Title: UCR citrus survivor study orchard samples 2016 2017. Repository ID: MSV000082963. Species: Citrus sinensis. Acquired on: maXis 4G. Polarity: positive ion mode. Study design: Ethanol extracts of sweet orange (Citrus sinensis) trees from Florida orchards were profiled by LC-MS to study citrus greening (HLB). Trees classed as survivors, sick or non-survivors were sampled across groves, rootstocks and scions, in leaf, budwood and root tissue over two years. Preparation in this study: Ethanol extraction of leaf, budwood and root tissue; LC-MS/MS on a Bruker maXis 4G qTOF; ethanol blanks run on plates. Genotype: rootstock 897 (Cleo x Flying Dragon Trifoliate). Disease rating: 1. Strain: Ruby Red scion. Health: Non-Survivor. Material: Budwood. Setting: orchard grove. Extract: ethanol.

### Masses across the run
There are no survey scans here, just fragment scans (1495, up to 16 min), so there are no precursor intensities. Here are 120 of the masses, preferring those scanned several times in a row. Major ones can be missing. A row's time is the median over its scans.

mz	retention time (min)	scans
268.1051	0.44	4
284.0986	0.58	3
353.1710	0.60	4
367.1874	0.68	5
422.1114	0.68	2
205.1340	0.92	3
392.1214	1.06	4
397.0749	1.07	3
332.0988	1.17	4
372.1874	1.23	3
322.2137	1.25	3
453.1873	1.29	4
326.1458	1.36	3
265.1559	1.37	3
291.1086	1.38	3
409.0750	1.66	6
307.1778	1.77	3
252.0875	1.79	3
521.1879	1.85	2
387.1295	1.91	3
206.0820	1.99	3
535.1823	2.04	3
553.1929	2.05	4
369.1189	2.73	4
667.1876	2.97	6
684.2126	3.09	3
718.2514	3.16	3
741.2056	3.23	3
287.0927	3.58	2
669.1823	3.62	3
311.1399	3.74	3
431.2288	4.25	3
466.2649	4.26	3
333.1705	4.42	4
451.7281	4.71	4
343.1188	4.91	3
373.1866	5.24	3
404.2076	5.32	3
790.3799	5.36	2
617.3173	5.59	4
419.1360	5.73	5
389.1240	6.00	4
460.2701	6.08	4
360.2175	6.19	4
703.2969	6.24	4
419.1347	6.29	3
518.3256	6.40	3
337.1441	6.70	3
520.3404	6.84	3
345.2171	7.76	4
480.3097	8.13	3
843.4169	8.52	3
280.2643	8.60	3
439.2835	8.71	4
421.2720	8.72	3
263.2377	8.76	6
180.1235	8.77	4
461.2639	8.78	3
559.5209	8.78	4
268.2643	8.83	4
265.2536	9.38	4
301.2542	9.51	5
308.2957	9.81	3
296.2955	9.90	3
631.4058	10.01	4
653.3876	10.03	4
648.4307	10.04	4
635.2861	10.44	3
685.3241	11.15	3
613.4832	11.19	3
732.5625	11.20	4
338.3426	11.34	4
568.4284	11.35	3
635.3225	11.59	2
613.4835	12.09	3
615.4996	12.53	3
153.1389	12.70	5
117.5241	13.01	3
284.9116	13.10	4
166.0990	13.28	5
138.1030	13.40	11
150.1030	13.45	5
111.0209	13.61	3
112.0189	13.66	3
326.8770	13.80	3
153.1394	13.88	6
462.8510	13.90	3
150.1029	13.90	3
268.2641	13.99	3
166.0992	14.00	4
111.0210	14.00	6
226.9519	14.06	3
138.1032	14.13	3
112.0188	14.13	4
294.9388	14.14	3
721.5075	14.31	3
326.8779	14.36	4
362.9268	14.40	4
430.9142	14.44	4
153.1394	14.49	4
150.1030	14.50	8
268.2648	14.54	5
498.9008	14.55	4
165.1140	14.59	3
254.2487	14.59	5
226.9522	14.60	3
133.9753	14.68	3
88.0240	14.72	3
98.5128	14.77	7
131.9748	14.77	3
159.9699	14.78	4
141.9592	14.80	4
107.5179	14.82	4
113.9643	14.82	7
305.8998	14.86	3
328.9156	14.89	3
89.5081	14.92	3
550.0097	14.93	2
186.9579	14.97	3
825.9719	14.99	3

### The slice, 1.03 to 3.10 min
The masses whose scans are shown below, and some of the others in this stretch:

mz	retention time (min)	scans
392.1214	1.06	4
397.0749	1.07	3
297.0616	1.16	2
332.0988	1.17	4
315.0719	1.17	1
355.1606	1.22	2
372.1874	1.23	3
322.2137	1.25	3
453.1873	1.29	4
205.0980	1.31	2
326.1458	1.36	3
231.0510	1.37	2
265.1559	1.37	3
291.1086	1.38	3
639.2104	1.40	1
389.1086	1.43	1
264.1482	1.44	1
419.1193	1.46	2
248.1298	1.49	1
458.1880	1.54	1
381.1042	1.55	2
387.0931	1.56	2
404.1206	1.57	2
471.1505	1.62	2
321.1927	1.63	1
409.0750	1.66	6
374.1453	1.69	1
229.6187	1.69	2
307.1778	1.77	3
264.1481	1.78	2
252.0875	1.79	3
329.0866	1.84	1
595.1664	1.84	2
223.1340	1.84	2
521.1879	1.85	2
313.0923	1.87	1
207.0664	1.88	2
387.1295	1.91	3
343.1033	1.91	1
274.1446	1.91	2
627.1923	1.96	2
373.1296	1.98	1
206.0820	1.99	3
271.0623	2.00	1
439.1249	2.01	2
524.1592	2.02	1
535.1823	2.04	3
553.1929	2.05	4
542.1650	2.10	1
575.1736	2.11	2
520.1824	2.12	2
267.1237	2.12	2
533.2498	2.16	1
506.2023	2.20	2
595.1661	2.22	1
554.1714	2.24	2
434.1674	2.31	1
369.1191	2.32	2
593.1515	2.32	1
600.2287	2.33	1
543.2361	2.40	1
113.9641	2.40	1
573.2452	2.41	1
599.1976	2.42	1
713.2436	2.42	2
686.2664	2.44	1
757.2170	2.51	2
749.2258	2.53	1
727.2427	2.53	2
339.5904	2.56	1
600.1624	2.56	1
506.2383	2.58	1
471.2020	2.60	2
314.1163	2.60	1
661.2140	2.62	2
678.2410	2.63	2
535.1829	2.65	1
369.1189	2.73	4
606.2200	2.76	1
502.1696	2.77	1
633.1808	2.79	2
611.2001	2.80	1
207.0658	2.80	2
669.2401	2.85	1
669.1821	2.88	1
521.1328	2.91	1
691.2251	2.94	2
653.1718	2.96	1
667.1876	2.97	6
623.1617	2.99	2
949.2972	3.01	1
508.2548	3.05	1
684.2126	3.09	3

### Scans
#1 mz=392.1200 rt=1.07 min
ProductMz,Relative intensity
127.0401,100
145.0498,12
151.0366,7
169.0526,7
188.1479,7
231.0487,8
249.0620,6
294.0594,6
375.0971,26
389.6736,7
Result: Ion formula C15H22NO11+; adduct and structure open. Another ion of the same compound would help confirm this. (p = 0.90)

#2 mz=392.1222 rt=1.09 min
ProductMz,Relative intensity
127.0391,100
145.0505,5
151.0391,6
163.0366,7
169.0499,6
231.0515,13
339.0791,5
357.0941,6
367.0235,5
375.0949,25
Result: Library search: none. No formula scored well.

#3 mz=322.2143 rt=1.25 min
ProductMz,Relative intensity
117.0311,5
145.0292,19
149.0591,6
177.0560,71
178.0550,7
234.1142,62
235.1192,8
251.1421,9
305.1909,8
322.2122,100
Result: Fragments: 234.1142 C13H16NO3+, 177.0560 C10H9O3+, 145.0292 C9H5O2+. Ion C17H28N3O3+, likely [M+H]+ of C17H27N3O3; structure open. (p = 0.96). Class: Phenols.
Ranked candidates for C17H27N3O3 [M+H]+: COc1cc(C=CC(=O)NCCCNCCCCN)ccc1O (in silico), p=18%; COc1cc(C=CC(=O)NCCCCNCCCN)ccc1O, p=15%; none of these, p=67%

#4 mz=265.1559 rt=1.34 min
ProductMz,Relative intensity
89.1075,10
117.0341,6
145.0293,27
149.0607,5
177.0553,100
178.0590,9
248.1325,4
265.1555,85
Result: Assigned ions: 177.0553 C10H9O3+, 145.0293 C9H5O2+, 117.0341 C8H5O+, 89.1075 C4H13N2+. Level 2: Feruloylputrescine | C14H20N2O3 | [M+H]+ | COc1cc(C=CC(=O)NCCCCN)ccc1O A positional isomer or stereoisomer could give the same spectrum.

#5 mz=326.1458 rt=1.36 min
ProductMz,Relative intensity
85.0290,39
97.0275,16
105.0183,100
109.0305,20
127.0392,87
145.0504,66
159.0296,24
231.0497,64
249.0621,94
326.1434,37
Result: Peaks explained: 249.0621 C9H13O8+, 145.0504 C6H9O4+, 127.0392 C6H7O3+, 105.0183 C3H5O4+. Ion C12H24NO9+, likely [M+NH4]+ of C12H20O9; structure open. (p = 0.96).
Ranked candidates for C12H20O9 [M+NH4]+: CC(C)OC1OC(COC(=O)CC(=O)O)C(O)C(O)C1O (in silico), p=9%; CCCOC1OC(COC(=O)CC(=O)O)C(O)C(O)C1O (in silico), p=5%; none of these, p=86%

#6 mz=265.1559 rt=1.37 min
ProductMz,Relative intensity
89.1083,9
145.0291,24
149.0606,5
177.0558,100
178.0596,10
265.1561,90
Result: Diagnostic: 177.0558 feruloyl acylium. Level 2: Feruloylputrescine | C14H20N2O3 | [M+H]+ | COc1cc(C=CC(=O)NCCCCN)ccc1O

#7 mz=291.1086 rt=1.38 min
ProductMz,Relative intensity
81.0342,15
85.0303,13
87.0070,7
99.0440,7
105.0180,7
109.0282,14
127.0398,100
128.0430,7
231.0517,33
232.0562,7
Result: Appears at about the same time as scan 5, and the two masses fit one molecule, C12H20O9, as [M+NH4]+ there and [M+H-H2O]+ here. So this ion is probably C12H19O8+.
Ranked candidates for C12H20O9 [M+H-H2O]+: CC(C)OC1OC(COC(=O)CC(=O)O)C(O)C(O)C1O (in silico), p=18%; none of these, p=82%

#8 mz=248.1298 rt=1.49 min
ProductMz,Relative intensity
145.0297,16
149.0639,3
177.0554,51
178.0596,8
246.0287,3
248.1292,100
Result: Tentative composition C14H18NO3+. Another ion of the same compound would help confirm this. (p = 0.80)

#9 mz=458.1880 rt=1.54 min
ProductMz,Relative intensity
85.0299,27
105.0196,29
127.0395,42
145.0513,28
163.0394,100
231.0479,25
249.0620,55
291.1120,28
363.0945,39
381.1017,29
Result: Assigned product ions: 249.0620 C9H13O8+, 163.0394 C9H7O3+, 127.0395 C6H7O3+. Ion formula C17H32NO13+; adduct and structure open. (p = 0.99)

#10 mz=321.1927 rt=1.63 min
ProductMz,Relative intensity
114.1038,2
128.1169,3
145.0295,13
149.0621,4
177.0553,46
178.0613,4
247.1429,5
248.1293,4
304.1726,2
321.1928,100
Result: Ion C16H25N4O3+, likely [M+H]+ of C16H24N4O3; structure open. (p = 0.94). Class: Cinnamic acids and derivatives.
Ranked candidates for C16H24N4O3 [M+H]+: CN=C(N)NCCCCNC(=O)C=Cc1ccc(O)c(OC)c1 (in silico), p=20%; none of these, p=80%

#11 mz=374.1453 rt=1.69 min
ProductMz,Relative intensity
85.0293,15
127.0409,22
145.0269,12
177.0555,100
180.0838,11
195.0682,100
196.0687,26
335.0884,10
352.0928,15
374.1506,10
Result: Ion formula C16H24NO9+; adduct and structure open. (p = 0.99)

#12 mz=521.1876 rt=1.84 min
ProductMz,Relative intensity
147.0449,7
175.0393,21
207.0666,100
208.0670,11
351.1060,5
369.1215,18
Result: Fragments: 207.0666 C11H11O4+, 175.0393 C10H7O3+, 147.0449 C9H7O2+. Ion C22H33O14+, likely [M+H]+ of C22H32O14; structure open. (p = 0.97). Class: Fatty Acyls.
Ranked candidates for C22H32O14 [M+H]+: COc1cc(C=CC(=O)OCC2OC(OCC(O)C(O)C(O)CO)C(O)C(O)C2O)cc(OC)c1O (in silico), p=21%; none of these, p=79%

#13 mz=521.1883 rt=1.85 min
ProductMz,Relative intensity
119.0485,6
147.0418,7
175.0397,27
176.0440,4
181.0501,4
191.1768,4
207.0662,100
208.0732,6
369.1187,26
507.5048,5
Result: Ion C22H33O14+, likely [M+H]+ of C22H32O14; structure open. (p = 0.94).
Ranked candidates for C22H32O14 [M+H]+: COc1cc(C=CC(=O)OCC2OC(OCC(O)C(O)C(O)CO)C(O)C(O)C2O)cc(OC)c1O (in silico), p=21%; none of these, p=79%

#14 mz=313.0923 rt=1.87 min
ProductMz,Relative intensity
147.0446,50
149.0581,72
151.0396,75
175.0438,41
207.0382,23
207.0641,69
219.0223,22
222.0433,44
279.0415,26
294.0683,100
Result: Tentative composition C14H17O8+. This spectrum alone may not be enough to confirm it. Some main peaks are unassigned, so the spectrum may be mixed.

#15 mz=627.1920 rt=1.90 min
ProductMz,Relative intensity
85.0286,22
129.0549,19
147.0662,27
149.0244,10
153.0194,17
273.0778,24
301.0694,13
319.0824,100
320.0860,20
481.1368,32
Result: Assigned product ions: 481.1368 C22H25O12+, 319.0824 C16H15O7+. [M+H]+ of C28H34O16; a weak lead is COc1cc(C2Oc3cc(O)cc(O)c3C(=O)C2OC2OC(COC3OC(C)C(O)C(O)C3O)C(O)C(O)C2O)ccc1O or something close to it. (p = 0.52). Class: Flavonoids.
Ranked candidates for C28H34O16 [M+H]+: COc1cc(C2Oc3cc(O)cc(O)c3C(=O)C2OC2OC(COC3OC(C)C(O)C(O)C3O)C(O)C(O)C2O)ccc1O, p=8%; COc1ccc(C2Oc3cc(OC4OC(CO)C(O)C(O)C4OC4OC(C)C(O)C(O)C4O)cc(O)c3C(=O)C2O)cc1O, p=7%; none of these, p=85%

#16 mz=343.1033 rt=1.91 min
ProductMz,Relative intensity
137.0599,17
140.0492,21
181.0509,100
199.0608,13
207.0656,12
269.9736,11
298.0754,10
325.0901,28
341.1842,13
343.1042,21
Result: Assigned ions: 181.0509 C9H9O4+, 137.0599 C8H9O2+. Ion C15H19O9+, likely [M+H]+ of C15H18O9; structure open. (p = 0.78)

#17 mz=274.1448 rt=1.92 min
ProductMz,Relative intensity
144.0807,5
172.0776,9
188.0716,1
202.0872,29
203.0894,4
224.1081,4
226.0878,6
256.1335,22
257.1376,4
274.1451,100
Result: Assigned product ions: 256.1335 C16H18NO2+, 202.0872 C12H12NO2+. Ion C16H20NO3+, likely [M+H]+ of C16H19NO3; structure open. (p = 0.92). Class: Quinolines and derivatives.
Ranked candidates: COc1c(CC2OC2(C)C)c(=O)n(C)c2ccccc12 as [M+H]+, p=14%; Edulinine, COc1c(CC(O)C(C)(C)O)c(=O)n(C)c2ccccc12 as [M+H-H2O]+, p=11%; Orijanone, COc1c(CC(=O)C(C)C)c(=O)n(C)c2ccccc12 as [M+H]+, p=11%; COc1c2c(nc3c(C)cccc13)OC(C(C)(C)O)C2 as [M+H]+ (in silico), p=6%; none of these, p=58%

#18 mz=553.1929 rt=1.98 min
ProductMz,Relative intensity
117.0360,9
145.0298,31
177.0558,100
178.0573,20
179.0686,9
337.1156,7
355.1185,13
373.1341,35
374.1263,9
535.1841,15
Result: Assigned product ions: 177.0558 C10H9O3+, 145.0298 C9H5O2+. Ion C26H33O13+, likely [M+H]+ of C26H32O13; structure open. (p = 0.90)

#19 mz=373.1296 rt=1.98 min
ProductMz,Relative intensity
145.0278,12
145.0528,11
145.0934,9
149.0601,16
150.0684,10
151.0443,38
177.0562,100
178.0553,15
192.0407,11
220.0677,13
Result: Assigned ions: 177.0562 C10H9O3+, 149.0601 C9H9O2+. Tentative composition C20H21O7+. (p = 0.83)

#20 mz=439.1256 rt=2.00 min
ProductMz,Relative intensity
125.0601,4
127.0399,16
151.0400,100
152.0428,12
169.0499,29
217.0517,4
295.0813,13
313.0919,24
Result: Fragments: 169.0499 C8H9O4+, 151.0400 C8H7O3+, 127.0399 C6H7O3+, 125.0601 C7H9O2+. Ion C20H23O11+, likely [M+H]+ of C20H22O11; structure open. (p = 0.96). Class: Tannins.
Ranked candidates for C20H22O11 [M+H]+: COc1cc(C(=O)OCC2OC(Oc3cc(O)cc(O)c3)C(O)C(O)C2O)ccc1O, p=24%; COc1cc(C(=O)OCC2OC(Oc3c(C)occc3=O)C(O)C(O)C2O)ccc1O (in silico), p=15%; none of these, p=61%

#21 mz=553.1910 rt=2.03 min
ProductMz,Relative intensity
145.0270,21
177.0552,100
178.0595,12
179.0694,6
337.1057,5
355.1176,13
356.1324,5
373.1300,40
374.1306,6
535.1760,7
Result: Assigned ions: 373.1300 C20H21O7+, 177.0552 C10H9O3+. Ion C26H33O13+, likely [M+H]+ of C26H32O13; structure open. (p = 0.91)

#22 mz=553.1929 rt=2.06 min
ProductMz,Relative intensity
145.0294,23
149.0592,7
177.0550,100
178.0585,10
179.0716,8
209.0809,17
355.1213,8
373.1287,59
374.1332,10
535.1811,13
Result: Ion C26H33O13+, likely [M+H]+ of C26H32O13; structure open. (p = 0.91)

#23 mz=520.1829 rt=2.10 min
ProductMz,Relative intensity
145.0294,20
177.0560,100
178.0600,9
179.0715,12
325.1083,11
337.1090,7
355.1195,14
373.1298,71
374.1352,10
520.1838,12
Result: Assigned ions: 373.1298 C20H21O7+, 177.0560 C10H9O3+, 145.0294 C9H5O2+. Ion formula C25H30NO11+; adduct and structure open. (p = 0.97) Class: Carboxylic acids and derivatives.

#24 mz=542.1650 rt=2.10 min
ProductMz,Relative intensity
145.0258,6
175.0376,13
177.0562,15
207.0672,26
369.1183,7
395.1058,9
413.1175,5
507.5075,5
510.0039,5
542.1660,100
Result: Ion C25H29NNaO11+, likely [M+Na]+ of C25H29NO11; structure open. (p = 0.90) Class: Carboxylic acids and derivatives. Another ion of the same compound would help confirm this.

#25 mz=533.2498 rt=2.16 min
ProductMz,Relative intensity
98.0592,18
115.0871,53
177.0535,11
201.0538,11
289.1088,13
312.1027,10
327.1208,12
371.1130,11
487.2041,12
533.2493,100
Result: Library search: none. No formula scored well. Low-mass fragments fit 115.0871 C5H11N2O+.

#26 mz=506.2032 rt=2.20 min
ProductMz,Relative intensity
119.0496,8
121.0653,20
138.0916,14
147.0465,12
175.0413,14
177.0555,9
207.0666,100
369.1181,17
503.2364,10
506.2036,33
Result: Assigned ions: 207.0666 C11H11O4+, 138.0916 C8H12NO+, 121.0653 C8H9O+. Ion C25H32NO10+, likely [M+H]+ of C25H31NO10; structure open. (p = 0.91).
Ranked candidates for C25H31NO10 [M+H]+: COc1cc(C=CC(=O)OCC2OC(Oc3ccc(CCN)cc3)C(O)C(O)C2O)cc(OC)c1O (in silico), p=19%; none of these, p=81%

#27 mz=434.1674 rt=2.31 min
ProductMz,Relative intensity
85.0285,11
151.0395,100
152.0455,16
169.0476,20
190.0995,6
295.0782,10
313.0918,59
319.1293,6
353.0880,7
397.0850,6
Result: Peaks explained: 353.0880 C16H17O9+, 151.0395 C8H7O3+, 85.0285 C4H5O2+. Ion C18H28NO11+, likely [M+NH4]+ of C18H24O11; structure open. (p = 0.93). Class: Tannins.
Ranked candidates for C18H24O11 [M+NH4]+: COc1cc(C(=O)OCC2OC(OC(C)(C)C(=O)O)C(O)C(O)C2O)ccc1O (in silico), p=21%; none of these, p=79%

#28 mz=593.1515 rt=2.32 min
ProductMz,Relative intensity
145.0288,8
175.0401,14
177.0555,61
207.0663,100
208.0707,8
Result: Assigned product ions: 207.0663 C11H11O4+, 177.0555 C10H9O3+, 175.0401 C10H7O3+. Ion formula C27H29O15+; adduct and structure open. (p = 0.99) Class: Organooxygen compounds.

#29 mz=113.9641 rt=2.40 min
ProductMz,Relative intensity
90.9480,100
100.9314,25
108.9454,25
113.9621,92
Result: Reads as inorganic or metal-containing ion. A better scan would help confirm this. (p = 0.72)

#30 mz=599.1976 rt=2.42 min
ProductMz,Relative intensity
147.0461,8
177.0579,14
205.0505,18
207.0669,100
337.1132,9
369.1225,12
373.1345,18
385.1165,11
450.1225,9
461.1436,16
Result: Fragment formulas: 450.1225 C25H16N5O4+, 337.1132 C15H15F2N4O3+, 177.0579 C8H6FN4+, 147.0461 C6H8FO3+. C30H25F2N8O4+ fits the precursor's mass; [M+H]+ of C30H24F2N8O4. Structure not assigned.

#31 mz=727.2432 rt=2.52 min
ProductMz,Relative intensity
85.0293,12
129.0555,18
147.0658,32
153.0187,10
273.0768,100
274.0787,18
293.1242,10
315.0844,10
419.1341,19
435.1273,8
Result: Peaks explained: 419.1341 C21H23O9+, 293.1242 C12H21O8+, 273.0768 C15H13O5+, 147.0658 C6H11O4+, 129.0555 C6H9O3+, 85.0293 C4H5O2+. Ion formula C33H43O18+; adduct and structure open. (p = 1.00) Class: Flavonoids.

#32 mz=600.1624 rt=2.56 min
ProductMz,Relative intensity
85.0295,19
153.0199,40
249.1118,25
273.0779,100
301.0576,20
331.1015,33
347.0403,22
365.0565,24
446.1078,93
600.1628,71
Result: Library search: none. No formula scored well. Low-mass fragments fit 85.0295 C4H5O2+.

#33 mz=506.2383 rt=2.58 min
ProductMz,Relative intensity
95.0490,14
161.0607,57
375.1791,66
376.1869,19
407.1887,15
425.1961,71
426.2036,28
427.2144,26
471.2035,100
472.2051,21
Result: Fragments: 471.2035 C26H31O8+, 427.2144 C25H31O6+, 407.1887 C25H27O5+, 161.0607 C10H9O2+, 95.0490 C6H7O+. Ion C26H36NO9+, likely [M+NH4]+ of C26H32O9; structure open. (p = 0.94).
Ranked candidates for C26H32O9 [M+NH4]+: Limonoate A-ring-lactone, CC1(C)OC2CC(=O)OCC23C1CC(=O)C1(C)C3CCC(C)(C(O)c2ccoc2)C12OC2C(=O)O, p=7%; CC1(C)OC(=O)CC(O)C2(C)C1CC(=O)C1(C)C2C(O)CC2(C)C(c3ccoc3)OC(=O)C3OC321, p=4%; none of these, p=89%

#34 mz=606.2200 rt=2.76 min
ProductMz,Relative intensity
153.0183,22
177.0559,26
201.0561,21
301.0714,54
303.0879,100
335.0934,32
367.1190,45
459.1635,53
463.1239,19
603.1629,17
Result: Assigned ions: 303.0879 C16H15O6+, 301.0714 C16H13O6+. Tentative composition C29H36NO13+. (p = 0.61)

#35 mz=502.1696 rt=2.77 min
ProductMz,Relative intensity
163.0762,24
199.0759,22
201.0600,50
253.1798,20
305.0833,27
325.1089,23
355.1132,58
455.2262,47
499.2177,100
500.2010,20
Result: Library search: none. No formula scored well.

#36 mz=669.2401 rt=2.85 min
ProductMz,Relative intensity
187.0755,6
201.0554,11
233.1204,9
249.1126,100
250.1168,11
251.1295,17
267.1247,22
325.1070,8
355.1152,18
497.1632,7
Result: Fragments: 267.1247 C14H19O5+, 251.1295 C14H19O4+, 249.1126 C14H17O4+. Ion C31H41O16+, likely [M+H]+ of C31H40O16; structure open. (p = 0.94).
Ranked candidates for C31H40O16 [M+H]+: COc1cc(C2c3c(cc(OC)c(O)c3OC)CC(CO)C2COC2OC(COC(=O)CC(=O)O)C(O)C(O)C2O)cc(OC)c1O (in silico), p=16%; COc1cc(C2c3c(cc(OC)c(O)c3OC)CC(COC3OC(COC(=O)CC(=O)O)C(O)C(O)C3O)C2CO)cc(OC)c1O (in silico), p=4%; none of these, p=80%

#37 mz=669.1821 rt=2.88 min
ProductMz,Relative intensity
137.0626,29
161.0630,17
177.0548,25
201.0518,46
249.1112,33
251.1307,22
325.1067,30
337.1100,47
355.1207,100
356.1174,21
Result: Fragments: 355.1207 C20H19O6+, 337.1100 C20H17O5+, 249.1112 C12H18NaO4+. Tentative composition C31H34NaO15+. (p = 0.83)

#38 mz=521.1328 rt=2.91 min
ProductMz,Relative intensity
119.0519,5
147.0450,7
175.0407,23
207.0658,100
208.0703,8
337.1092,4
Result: Fragment formulas: 337.1092 C20H17O5+, 207.0658 C11H11O4+, 175.0407 C10H7O3+, 147.0450 C9H7O2+. Ion formula C24H25O13+; adduct and structure open. (p = 0.99)

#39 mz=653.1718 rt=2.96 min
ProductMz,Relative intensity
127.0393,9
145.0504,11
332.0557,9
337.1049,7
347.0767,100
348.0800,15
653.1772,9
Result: Fragment formulas: 347.0767 C17H15O8+, 145.0504 C6H9O4+, 127.0393 C6H7O3+. Ion formula C29H33O17+; adduct and structure open. (p = 1.00)

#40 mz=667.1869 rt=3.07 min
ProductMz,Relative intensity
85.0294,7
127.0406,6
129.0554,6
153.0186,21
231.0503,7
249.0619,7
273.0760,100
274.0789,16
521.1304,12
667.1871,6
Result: Assigned product ions: 521.1304 C24H25O13+, 273.0760 C15H13O5+, 153.0186 C7H5O4+. Ion formula C30H35O17+; adduct and structure open. (p = 1.00)

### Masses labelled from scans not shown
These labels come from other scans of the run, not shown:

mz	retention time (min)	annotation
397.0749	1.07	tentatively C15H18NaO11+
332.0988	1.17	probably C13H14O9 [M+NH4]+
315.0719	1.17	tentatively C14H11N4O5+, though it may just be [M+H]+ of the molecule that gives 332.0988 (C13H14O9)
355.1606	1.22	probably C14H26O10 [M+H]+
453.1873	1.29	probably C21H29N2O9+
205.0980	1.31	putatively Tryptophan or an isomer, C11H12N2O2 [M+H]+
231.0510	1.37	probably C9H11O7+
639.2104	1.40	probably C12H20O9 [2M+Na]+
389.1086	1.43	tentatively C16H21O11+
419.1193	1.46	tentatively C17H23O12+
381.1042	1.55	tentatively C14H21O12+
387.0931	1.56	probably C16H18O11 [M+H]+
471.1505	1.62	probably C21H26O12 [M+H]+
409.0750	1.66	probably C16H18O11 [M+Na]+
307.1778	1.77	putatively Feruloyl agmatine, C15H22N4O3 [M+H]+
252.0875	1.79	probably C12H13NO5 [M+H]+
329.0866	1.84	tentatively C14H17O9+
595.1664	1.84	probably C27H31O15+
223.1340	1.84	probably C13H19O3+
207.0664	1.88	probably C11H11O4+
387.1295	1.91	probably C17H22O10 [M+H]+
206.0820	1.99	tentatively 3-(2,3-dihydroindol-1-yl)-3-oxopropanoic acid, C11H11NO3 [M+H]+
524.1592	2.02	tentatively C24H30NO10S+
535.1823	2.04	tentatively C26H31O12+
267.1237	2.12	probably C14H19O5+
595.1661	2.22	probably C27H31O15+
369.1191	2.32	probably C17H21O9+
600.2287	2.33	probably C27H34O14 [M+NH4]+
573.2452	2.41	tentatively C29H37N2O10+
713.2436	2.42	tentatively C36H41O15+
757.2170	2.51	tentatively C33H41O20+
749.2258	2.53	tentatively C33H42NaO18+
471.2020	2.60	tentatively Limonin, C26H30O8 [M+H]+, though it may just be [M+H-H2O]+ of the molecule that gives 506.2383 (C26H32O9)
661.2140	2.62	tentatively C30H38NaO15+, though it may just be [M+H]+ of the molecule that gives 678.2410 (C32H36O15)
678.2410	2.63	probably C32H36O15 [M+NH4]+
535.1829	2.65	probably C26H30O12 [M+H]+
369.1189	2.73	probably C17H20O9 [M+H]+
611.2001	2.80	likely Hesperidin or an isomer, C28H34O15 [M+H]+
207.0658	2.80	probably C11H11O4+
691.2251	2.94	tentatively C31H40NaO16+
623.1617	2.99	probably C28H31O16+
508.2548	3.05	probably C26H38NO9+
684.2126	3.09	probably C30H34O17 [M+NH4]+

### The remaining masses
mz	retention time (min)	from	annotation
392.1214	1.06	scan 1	probably C15H22NO11+
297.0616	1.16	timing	probably [M+H-H2O]+ of the molecule that gives 332.0988 (C13H14O9)
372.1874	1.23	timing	probably [M+NH4]+ of the molecule that gives 355.1606 (C14H26O10)
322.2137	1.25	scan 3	probably C17H27N3O3 [M+H]+
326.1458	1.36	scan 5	probably C12H20O9 [M+NH4]+
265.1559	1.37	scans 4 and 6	putatively Feruloylputrescine, C14H20N2O3 [M+H]+
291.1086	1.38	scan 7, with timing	probably [M+H-H2O]+ of the molecule that gives 326.1458 (C12H20O9)
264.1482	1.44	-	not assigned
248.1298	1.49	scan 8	tentatively C14H18NO3+
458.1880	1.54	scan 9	C17H32NO13+
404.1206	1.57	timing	probably [M+NH4]+ of the molecule that gives 387.0931 (C16H18O11)
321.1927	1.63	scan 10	probably C16H24N4O3 [M+H]+
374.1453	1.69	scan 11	C16H24NO9+
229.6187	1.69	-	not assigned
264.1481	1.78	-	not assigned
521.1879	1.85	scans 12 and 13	probably C22H32O14 [M+H]+
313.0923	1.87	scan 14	tentatively C14H17O8+ (the spectrum may be mixed)
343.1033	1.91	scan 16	probably C15H18O9 [M+H]+
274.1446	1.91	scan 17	probably C16H19NO3 [M+H]+
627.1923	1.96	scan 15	tentatively COc1cc(C2Oc3cc(O)cc(O)c3C(=O)C2OC2OC(COC3OC(C)C(O)C(O)C3O)C(O)C(O)C2O)ccc1O or an isomer, C28H34O16 [M+H]+
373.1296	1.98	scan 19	tentatively C20H21O7+
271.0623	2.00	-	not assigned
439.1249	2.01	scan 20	probably C20H22O11 [M+H]+
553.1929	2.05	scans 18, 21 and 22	probably C26H32O13 [M+H]+
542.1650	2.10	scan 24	probably C25H29NO11 [M+Na]+
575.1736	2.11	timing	probably [M+Na]+ of the molecule that gives 553.1929 (C26H32O13)
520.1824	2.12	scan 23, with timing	probably [M+H]+ of the molecule that gives 542.1650 (C25H29NO11)
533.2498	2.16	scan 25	not assigned
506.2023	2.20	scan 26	probably C25H31NO10 [M+H]+
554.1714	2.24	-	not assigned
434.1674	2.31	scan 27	probably C18H24O11 [M+NH4]+
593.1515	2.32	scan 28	C27H29O15+
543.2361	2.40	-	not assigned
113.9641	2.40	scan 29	probably an inorganic or metal-containing ion
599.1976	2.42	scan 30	probably C30H24F2N8O4 [M+H]+
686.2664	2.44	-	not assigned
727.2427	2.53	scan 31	C33H43O18+
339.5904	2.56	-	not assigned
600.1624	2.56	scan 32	not assigned
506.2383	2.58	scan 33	probably C26H32O9 [M+NH4]+
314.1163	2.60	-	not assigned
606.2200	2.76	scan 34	tentatively C29H36NO13+
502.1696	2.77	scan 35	not assigned
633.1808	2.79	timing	probably [M+Na]+ of the molecule that gives 611.2001 (likely Hesperidin or an isomer)
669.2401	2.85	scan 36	probably C31H40O16 [M+H]+
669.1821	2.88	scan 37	tentatively C31H34NaO15+
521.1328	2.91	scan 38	C24H25O13+
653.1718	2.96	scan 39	C29H33O17+
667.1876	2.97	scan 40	C30H35O17+
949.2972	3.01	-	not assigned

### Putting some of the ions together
- At 1.17 min, 2 masses probably come from one molecule, C13H14O9: 332.0988 [M+NH4]+ and 297.0616 [M+H-H2O]+.
- At 1.22 min, 2 masses probably come from one molecule, C14H26O10: 355.1606 [M+H]+ and 372.1874 [M+NH4]+.
- At 1.36 min, 2 masses probably come from one molecule, C12H20O9: 326.1458 [M+NH4]+ and 291.1086 [M+H-H2O]+.
- At 1.56 min, 2 masses probably come from one molecule, C16H18O11: 387.0931 [M+H]+ and 404.1206 [M+NH4]+.
- At 2.05 min, 2 masses probably come from one molecule, C26H32O13: 553.1929 [M+H]+ and 575.1736 [M+Na]+.
- At 2.10 min, 2 masses probably come from one molecule, C25H29NO11: 542.1650 [M+Na]+ and 520.1824 [M+H]+.
- At 2.80 min, 2 masses probably come from one molecule, likely Hesperidin or an isomer (C28H34O15): 611.2001 [M+H]+ and 633.1808 [M+Na]+.